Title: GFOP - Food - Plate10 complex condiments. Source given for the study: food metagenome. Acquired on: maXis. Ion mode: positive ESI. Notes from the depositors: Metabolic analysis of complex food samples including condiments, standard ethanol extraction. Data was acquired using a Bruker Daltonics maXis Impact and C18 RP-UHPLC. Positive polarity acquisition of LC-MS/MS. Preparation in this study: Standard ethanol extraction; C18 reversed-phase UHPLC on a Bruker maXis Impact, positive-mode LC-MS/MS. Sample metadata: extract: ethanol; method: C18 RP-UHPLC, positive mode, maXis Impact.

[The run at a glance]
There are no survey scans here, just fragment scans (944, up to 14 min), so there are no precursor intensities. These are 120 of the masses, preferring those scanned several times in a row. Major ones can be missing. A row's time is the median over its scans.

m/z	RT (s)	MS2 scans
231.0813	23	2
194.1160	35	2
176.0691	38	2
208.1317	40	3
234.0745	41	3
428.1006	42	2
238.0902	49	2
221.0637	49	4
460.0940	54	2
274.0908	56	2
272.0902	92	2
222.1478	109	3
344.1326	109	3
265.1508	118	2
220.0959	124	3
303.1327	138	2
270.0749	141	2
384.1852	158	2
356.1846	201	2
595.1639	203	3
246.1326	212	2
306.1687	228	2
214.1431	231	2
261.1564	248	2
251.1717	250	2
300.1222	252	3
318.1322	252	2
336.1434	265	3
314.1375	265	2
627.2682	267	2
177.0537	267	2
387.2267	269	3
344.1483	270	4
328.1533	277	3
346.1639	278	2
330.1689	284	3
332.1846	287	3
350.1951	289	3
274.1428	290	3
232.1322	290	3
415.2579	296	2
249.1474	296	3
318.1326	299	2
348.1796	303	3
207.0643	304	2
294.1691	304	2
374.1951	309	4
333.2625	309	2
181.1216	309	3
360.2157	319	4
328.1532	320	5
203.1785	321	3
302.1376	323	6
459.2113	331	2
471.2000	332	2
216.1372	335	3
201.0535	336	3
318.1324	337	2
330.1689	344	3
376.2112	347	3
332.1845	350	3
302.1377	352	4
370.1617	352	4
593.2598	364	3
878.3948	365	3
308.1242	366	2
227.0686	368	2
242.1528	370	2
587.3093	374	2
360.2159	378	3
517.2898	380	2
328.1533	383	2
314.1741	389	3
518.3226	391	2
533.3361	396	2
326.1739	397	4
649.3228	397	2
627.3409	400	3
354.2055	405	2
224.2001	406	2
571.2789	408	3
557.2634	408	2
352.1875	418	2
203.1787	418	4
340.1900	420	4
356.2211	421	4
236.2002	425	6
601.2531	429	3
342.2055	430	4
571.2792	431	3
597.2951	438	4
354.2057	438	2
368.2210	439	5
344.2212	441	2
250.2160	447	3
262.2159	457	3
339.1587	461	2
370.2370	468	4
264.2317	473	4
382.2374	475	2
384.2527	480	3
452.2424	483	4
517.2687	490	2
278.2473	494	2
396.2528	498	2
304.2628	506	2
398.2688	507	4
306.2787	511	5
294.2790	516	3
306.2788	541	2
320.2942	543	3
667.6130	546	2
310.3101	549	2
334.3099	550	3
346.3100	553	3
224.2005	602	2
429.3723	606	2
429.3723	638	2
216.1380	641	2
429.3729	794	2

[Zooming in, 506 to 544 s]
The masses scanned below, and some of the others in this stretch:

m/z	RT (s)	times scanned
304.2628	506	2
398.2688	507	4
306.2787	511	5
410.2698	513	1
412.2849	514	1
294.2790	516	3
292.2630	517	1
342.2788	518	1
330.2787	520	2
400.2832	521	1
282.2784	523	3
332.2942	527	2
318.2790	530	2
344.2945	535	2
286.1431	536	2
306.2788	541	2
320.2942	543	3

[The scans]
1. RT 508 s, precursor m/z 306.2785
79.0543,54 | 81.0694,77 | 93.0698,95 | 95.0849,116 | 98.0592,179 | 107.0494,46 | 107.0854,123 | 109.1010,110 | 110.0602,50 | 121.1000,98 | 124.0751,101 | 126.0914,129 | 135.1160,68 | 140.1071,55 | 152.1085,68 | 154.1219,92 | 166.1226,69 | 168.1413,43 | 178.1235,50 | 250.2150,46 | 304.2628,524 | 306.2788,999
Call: Composition C20H36NO+; not identified further.
Annotated peaks: 79.0543 C6H7+; 81.0694 C6H9+; 93.0698 C7H9+; 95.0849 C7H11+; 98.0592 C5H8NO+; 107.0494 C7H7O+; 107.0854 C8H11+; 109.1010 C8H13+; 110.0602 C6H8NO+; 121.1000 C9H13+; 124.0751 C7H10NO+; 126.0914 C7H12NO+; 135.1160 C10H15+; 140.1071 C8H14NO+; 154.1219 C9H16NO+; 166.1226 C10H16NO+; 250.2150 C16H28NO+ (loss of C4H8); 306.2788 precursor

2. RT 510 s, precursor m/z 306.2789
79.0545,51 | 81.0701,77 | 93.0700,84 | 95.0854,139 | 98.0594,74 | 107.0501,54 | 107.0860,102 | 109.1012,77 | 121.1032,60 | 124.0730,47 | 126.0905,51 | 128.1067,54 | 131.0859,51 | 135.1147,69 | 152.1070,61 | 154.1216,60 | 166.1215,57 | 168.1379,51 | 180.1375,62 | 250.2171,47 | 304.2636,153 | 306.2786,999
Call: Composition C20H36NO+; not identified further.
Annotated peaks: 79.0545 C6H7+; 81.0701 C6H9+; 93.0700 C7H9+; 95.0854 C7H11+; 98.0594 C5H8NO+; 107.0860 C8H11+; 109.1012 C8H13+; 126.0905 C7H12NO+; 128.1067 C7H14NO+; 131.0859 C10H11+; 152.1070 C9H14NO+; 154.1216 C9H16NO+; 166.1215 C10H16NO+; 168.1379 C10H18NO+; 180.1375 C11H18NO+; 306.2786 precursor

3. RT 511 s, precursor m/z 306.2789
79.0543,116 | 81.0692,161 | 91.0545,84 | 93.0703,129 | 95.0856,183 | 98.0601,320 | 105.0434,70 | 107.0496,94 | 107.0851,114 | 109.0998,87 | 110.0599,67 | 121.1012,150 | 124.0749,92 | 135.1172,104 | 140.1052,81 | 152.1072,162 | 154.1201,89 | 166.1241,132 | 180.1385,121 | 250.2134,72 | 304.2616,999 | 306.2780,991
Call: Composition C20H36NO+; not identified further.
Annotated peaks: 79.0543 C6H7+; 81.0692 C6H9+; 91.0545 C7H7+; 93.0703 C7H9+; 95.0856 C7H11+; 98.0601 C5H8NO+; 107.0496 C7H7O+; 107.0851 C8H11+; 109.0998 C8H13+; 110.0599 C6H8NO+; 121.1012 C9H13+; 124.0749 C7H10NO+; 135.1172 C10H15+; 152.1072 C9H14NO+; 306.2780 precursor

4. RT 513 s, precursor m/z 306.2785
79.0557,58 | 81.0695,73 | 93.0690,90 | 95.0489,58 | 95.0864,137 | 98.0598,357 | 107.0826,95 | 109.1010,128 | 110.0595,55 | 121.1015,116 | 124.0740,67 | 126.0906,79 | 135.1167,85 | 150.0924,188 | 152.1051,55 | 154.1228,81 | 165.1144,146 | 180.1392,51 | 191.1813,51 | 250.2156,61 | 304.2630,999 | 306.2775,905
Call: Composition C20H36NO+; not identified further. A better scan would help confirm this.

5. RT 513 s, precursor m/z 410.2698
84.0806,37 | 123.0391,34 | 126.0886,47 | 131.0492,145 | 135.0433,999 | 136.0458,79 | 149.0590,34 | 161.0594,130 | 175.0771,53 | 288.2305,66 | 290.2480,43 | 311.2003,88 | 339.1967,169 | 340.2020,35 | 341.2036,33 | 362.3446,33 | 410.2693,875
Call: Composition C26H36NO3+; not identified further. Class: Benzodioxoles.
Annotated peaks: 131.0492 C9H7O+; 161.0594 C10H9O2+; 288.2305 C19H30NO+; 290.2480 C19H32NO+; 311.2003 C21H27O2+ (loss of C5H9NO); 410.2693 precursor

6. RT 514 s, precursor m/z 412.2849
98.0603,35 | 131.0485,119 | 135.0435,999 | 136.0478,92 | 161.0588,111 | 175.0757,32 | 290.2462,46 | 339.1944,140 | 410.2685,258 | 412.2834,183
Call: C26H37NO3, [M+H]+: Brachystamide b or an isomer (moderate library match). CC(C)CNC(=O)C=CC=CCCCCCCCCC=Cc1ccc2c(c1)OCO2 The spectrum does not place double bonds or branches. (Organoheterocyclic compounds > Benzodioxoles).
Annotated peaks: 131.0485 C9H7O+; 161.0588 C10H9O2+; 290.2462 C19H32NO+; 339.1944 C22H27O3+ (loss of C4H11N); 412.2834 precursor

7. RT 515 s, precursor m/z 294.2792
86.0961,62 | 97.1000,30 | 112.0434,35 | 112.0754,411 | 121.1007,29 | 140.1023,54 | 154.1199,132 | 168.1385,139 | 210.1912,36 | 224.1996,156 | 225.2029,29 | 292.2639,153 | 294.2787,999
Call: Small ions: 121.1007 C9H13+, 112.0754 C6H10NO+, 97.1000 C7H13+, 86.0961 C5H12N+.

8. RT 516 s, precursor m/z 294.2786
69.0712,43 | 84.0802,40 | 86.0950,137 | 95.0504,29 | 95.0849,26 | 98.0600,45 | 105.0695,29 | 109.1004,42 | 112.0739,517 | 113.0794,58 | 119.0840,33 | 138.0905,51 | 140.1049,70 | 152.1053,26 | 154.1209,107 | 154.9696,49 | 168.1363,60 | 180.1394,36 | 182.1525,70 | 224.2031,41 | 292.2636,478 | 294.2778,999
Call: Small ions: 109.1004 C8H13+, 98.0600 C5H8NO+, 84.0802 C5H10N+.

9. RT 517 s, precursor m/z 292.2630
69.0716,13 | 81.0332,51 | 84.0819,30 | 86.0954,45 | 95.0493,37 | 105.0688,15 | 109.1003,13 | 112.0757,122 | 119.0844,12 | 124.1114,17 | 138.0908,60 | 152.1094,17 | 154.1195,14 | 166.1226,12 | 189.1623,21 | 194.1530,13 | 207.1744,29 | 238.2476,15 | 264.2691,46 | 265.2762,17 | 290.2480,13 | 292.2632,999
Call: Probably FA 14:2 amide of piperidine, C19H33NO, as [M+H]+.
Annotated peaks: 81.0332 C5H5O+; 86.0954 C5H12N+; 95.0493 C6H7O+; 105.0688 C8H9+; 109.1003 C8H13+; 112.0757 C6H10NO+; 119.0844 C9H11+; 124.1114 C8H14N+; 138.0908 C8H12NO+; 166.1226 C10H16NO+; 189.1623 C14H21+; 194.1530 C12H20NO+ (loss of C7H14); 207.1744 C14H23O+ (loss of C5H11N); 292.2632 precursor

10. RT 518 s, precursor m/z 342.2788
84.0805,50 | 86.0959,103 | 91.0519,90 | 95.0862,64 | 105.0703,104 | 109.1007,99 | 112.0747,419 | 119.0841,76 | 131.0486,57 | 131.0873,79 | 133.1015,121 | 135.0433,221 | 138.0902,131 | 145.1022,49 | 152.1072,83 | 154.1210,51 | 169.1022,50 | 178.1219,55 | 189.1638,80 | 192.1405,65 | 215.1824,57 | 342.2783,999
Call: Small ions: 152.1072 C9H14NO+, 119.0841 C9H11+, 109.1007 C8H13+, 86.0959 C5H12N+, 84.0805 C5H10N+.

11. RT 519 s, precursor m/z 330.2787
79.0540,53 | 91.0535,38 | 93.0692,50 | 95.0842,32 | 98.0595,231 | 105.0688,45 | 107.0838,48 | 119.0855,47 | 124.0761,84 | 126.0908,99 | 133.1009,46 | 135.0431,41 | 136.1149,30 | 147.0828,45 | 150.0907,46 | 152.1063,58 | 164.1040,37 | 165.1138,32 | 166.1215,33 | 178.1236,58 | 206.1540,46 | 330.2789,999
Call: A weak lead: FA 18:4 amide of pyrrolidine, C22H35NO, [M+H]+.
Annotated peaks: 79.0540 C6H7+; 91.0535 C7H7+; 93.0692 C7H9+; 95.0842 C7H11+; 98.0595 C5H8NO+; 105.0688 C8H9+; 119.0855 C9H11+; 124.0761 C7H10NO+; 126.0908 C7H12NO+; 133.1009 C10H13+; 150.0907 C9H12NO+; 152.1063 C9H14NO+; 165.1138 C10H15NO+•; 166.1215 C10H16NO+; 206.1540 C13H20NO+; 330.2789 precursor

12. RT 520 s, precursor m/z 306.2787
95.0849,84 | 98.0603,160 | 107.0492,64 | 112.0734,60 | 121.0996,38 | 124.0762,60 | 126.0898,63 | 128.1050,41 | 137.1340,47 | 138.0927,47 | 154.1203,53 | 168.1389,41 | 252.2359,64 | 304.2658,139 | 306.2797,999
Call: Composition C20H36NO+; not identified further.

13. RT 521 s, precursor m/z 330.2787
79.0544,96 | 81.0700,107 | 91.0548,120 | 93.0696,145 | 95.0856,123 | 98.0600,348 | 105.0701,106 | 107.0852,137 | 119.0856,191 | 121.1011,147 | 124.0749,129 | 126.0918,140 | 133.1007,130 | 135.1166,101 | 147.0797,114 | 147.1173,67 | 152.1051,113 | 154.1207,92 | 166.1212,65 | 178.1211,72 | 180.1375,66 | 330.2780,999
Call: A weak lead: FA 18:4 amide of pyrrolidine, C22H35NO, [M+H]+.
Annotated peaks: 79.0544 C6H7+; 81.0700 C6H9+; 91.0548 C7H7+; 93.0696 C7H9+; 95.0856 C7H11+; 98.0600 C5H8NO+; 105.0701 C8H9+; 107.0852 C8H11+; 119.0856 C9H11+; 121.1011 C9H13+; 124.0749 C7H10NO+; 133.1007 C10H13+; 135.1166 C10H15+; 147.0797 C10H11O+; 166.1212 C10H16NO+; 178.1211 C11H16NO+; 180.1375 C11H18NO+; 330.2780 precursor

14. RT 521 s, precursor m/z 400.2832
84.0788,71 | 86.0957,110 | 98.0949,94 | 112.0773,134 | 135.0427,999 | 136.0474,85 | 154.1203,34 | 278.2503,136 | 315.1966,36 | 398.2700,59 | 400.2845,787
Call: Small ions: 86.0957 C5H12N+. Candidate ion formulas, none certain: C25H38NO3+, score 0.48.

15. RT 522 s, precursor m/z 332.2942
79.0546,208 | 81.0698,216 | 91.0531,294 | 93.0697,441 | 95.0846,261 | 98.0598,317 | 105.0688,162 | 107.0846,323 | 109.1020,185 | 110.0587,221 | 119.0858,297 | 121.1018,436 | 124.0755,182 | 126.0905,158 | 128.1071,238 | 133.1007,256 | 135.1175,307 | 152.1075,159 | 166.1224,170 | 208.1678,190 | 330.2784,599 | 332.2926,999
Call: Likely formula C22H37NO ([M+H]+, ion C22H38NO+).
Annotated peaks: 79.0546 C6H7+; 81.0698 C6H9+; 91.0531 C7H7+; 93.0697 C7H9+; 95.0846 C7H11+; 98.0598 C5H8NO+; 105.0688 C8H9+; 107.0846 C8H11+; 110.0587 C6H8NO+; 119.0858 C9H11+; 124.0755 C7H10NO+; 126.0905 C7H12NO+; 128.1071 C7H14NO+; 133.1007 C10H13+; 166.1224 C10H16NO+; 208.1678 C13H22NO+; 332.2926 precursor

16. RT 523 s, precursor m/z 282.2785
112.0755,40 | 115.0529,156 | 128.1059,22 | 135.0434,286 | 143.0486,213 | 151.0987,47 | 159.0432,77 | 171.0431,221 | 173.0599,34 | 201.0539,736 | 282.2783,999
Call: Best ion formula, uncertain: C18H36NO+. This spectrum alone may not be enough to confirm it.

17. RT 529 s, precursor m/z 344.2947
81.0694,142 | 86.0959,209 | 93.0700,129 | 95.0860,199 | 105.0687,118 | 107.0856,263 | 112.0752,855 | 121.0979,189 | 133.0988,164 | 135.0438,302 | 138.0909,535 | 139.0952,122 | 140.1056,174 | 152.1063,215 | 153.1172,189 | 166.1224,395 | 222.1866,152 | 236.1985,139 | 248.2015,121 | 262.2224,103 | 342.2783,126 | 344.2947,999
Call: Probably FA 18:4 amide of piperidine, C23H37NO, as [M+H]+.
Annotated peaks: 81.0694 C6H9+; 86.0959 C5H12N+; 93.0700 C7H9+; 95.0860 C7H11+; 105.0687 C8H9+; 107.0856 C8H11+; 112.0752 C6H10NO+; 138.0909 C8H12NO+; 140.1056 C8H14NO+; 152.1063 C9H14NO+; 166.1224 C10H16NO+; 344.2947 precursor

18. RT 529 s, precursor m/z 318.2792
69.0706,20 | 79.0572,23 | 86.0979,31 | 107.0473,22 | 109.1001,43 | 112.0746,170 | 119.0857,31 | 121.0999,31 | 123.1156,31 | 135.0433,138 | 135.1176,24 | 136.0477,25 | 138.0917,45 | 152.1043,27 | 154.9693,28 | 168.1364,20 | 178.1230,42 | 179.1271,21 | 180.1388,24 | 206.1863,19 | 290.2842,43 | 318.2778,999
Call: Composition C21H36NO+; not identified further. A better scan would help confirm this.

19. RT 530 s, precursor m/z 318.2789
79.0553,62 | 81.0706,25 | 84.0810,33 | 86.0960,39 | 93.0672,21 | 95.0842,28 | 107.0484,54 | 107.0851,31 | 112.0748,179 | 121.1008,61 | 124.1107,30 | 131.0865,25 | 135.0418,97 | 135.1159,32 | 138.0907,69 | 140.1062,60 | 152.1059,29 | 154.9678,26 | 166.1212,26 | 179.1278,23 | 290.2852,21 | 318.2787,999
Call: Composition C21H36NO+; not identified further.
Annotated peaks: 84.0810 C5H10N+; 86.0960 C5H12N+; 95.0842 C7H11+; 107.0484 C7H7O+; 107.0851 C8H11+; 112.0748 C6H10NO+; 121.1008 C9H13+; 124.1107 C8H14N+; 135.1159 C10H15+; 138.0907 C8H12NO+; 140.1062 C8H14NO+; 152.1059 C9H14NO+; 166.1212 C10H16NO+; 318.2787 precursor

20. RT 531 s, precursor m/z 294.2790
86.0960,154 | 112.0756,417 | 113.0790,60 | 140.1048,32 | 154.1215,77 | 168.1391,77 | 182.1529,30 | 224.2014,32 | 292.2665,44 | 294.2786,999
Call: A weak lead: FA 14:1 amide of piperidine, C19H35NO, [M+H]+.
Annotated peaks: 86.0960 C5H12N+; 112.0756 C6H10NO+; 154.1215 C9H16NO+; 182.1529 C11H20NO+; 294.2786 precursor

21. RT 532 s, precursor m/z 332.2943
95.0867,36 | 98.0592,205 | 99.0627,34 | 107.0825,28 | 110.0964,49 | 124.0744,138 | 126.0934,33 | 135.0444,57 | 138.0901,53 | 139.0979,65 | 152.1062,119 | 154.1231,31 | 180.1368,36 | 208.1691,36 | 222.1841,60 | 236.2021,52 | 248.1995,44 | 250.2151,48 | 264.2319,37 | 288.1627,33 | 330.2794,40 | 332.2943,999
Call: Best ion formula, uncertain: C22H38NO+.
Annotated peaks: 98.0592 C5H8NO+; 110.0964 C7H12N+; 124.0744 C7H10NO+; 138.0901 C8H12NO+; 152.1062 C9H14NO+; 180.1368 C11H18NO+; 208.1691 C13H22NO+; 222.1841 C14H24NO+; 248.1995 C16H26NO+ (loss of C6H12); 250.2151 C16H28NO+ (loss of C6H10); 264.2319 C17H30NO+ (loss of C5H8); 332.2943 precursor

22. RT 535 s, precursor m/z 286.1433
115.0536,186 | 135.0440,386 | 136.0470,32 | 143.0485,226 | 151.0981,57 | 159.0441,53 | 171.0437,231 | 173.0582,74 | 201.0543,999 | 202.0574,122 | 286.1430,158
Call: Putatively Piperine (C17H19NO3, [M+H]+): O=C(C=CC=Cc1ccc2c(c1)OCO2)N1CCCCC1.
Annotated peaks: 115.0536 C9H7+; 143.0485 C10H7O+; 159.0441 C10H7O2+; 171.0437 C11H7O2+; 173.0582 C11H9O2+ from *C=CC=Cc1ccc2c(c1)OCO2; 201.0543 C12H9O3+ from *C(=O)C=CC=Cc1ccc2c(c1)OCO2; 286.1430 precursor

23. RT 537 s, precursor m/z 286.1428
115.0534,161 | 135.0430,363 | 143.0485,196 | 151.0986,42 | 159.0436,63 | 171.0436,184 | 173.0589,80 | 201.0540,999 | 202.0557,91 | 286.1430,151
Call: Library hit: Piperine; C17H19NO3; [M+H]+; O=C(C=CC=Cc1ccc2c(c1)OCO2)N1CCCCC1. (Alkaloids and derivatives).
Annotated peaks: 115.0534 C9H7+; 143.0485 C10H7O+; 159.0436 C10H7O2+; 171.0436 C11H7O2+; 173.0589 C11H9O2+ from *C=CC=Cc1ccc2c(c1)OCO2; 201.0540 C12H9O3+ from *C(=O)C=CC=Cc1ccc2c(c1)OCO2; 286.1430 precursor

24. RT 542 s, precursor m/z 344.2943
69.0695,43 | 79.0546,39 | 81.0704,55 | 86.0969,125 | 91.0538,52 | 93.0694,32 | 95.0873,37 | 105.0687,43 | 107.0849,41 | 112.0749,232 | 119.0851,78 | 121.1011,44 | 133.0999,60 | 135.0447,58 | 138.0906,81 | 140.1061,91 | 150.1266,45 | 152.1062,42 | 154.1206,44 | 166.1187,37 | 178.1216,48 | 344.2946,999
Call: A weak lead: FA 18:4 amide of piperidine, C23H37NO, [M+H]+.
Annotated peaks: 69.0695 C5H9+; 79.0546 C6H7+; 81.0704 C6H9+; 86.0969 C5H12N+; 91.0538 C7H7+; 93.0694 C7H9+; 105.0687 C8H9+; 107.0849 C8H11+; 112.0749 C6H10NO+; 119.0851 C9H11+; 121.1011 C9H13+; 133.0999 C10H13+; 138.0906 C8H12NO+; 140.1061 C8H14NO+; 150.1266 C10H16N+; 152.1062 C9H14NO+; 178.1216 C11H16NO+; 344.2946 precursor

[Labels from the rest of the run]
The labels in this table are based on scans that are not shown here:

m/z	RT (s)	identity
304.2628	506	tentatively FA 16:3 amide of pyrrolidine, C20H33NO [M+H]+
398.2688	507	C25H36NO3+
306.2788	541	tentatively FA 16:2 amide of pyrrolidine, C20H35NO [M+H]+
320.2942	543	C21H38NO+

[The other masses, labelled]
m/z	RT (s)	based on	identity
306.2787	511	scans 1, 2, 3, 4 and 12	C20H36NO+
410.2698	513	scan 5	C26H36NO3+
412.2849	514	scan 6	tentatively Brachystamide b or an isomer, C26H37NO3 [M+H]+
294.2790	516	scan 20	tentatively FA 14:1 amide of piperidine, C19H35NO [M+H]+
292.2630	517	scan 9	likely FA 14:2 amide of piperidine, C19H33NO [M+H]+
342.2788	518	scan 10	not assigned
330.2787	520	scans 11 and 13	tentatively FA 18:4 amide of pyrrolidine, C22H35NO [M+H]+
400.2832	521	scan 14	not assigned
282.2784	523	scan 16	tentatively C18H36NO+
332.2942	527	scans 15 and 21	probably C22H37NO [M+H]+
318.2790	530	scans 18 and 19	probably C21H36NO+
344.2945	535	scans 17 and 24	likely FA 18:4 amide of piperidine, C23H37NO [M+H]+
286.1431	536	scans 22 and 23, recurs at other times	putatively Piperine, C17H19NO3 [M+H]+ (perhaps background, or a peak's tail)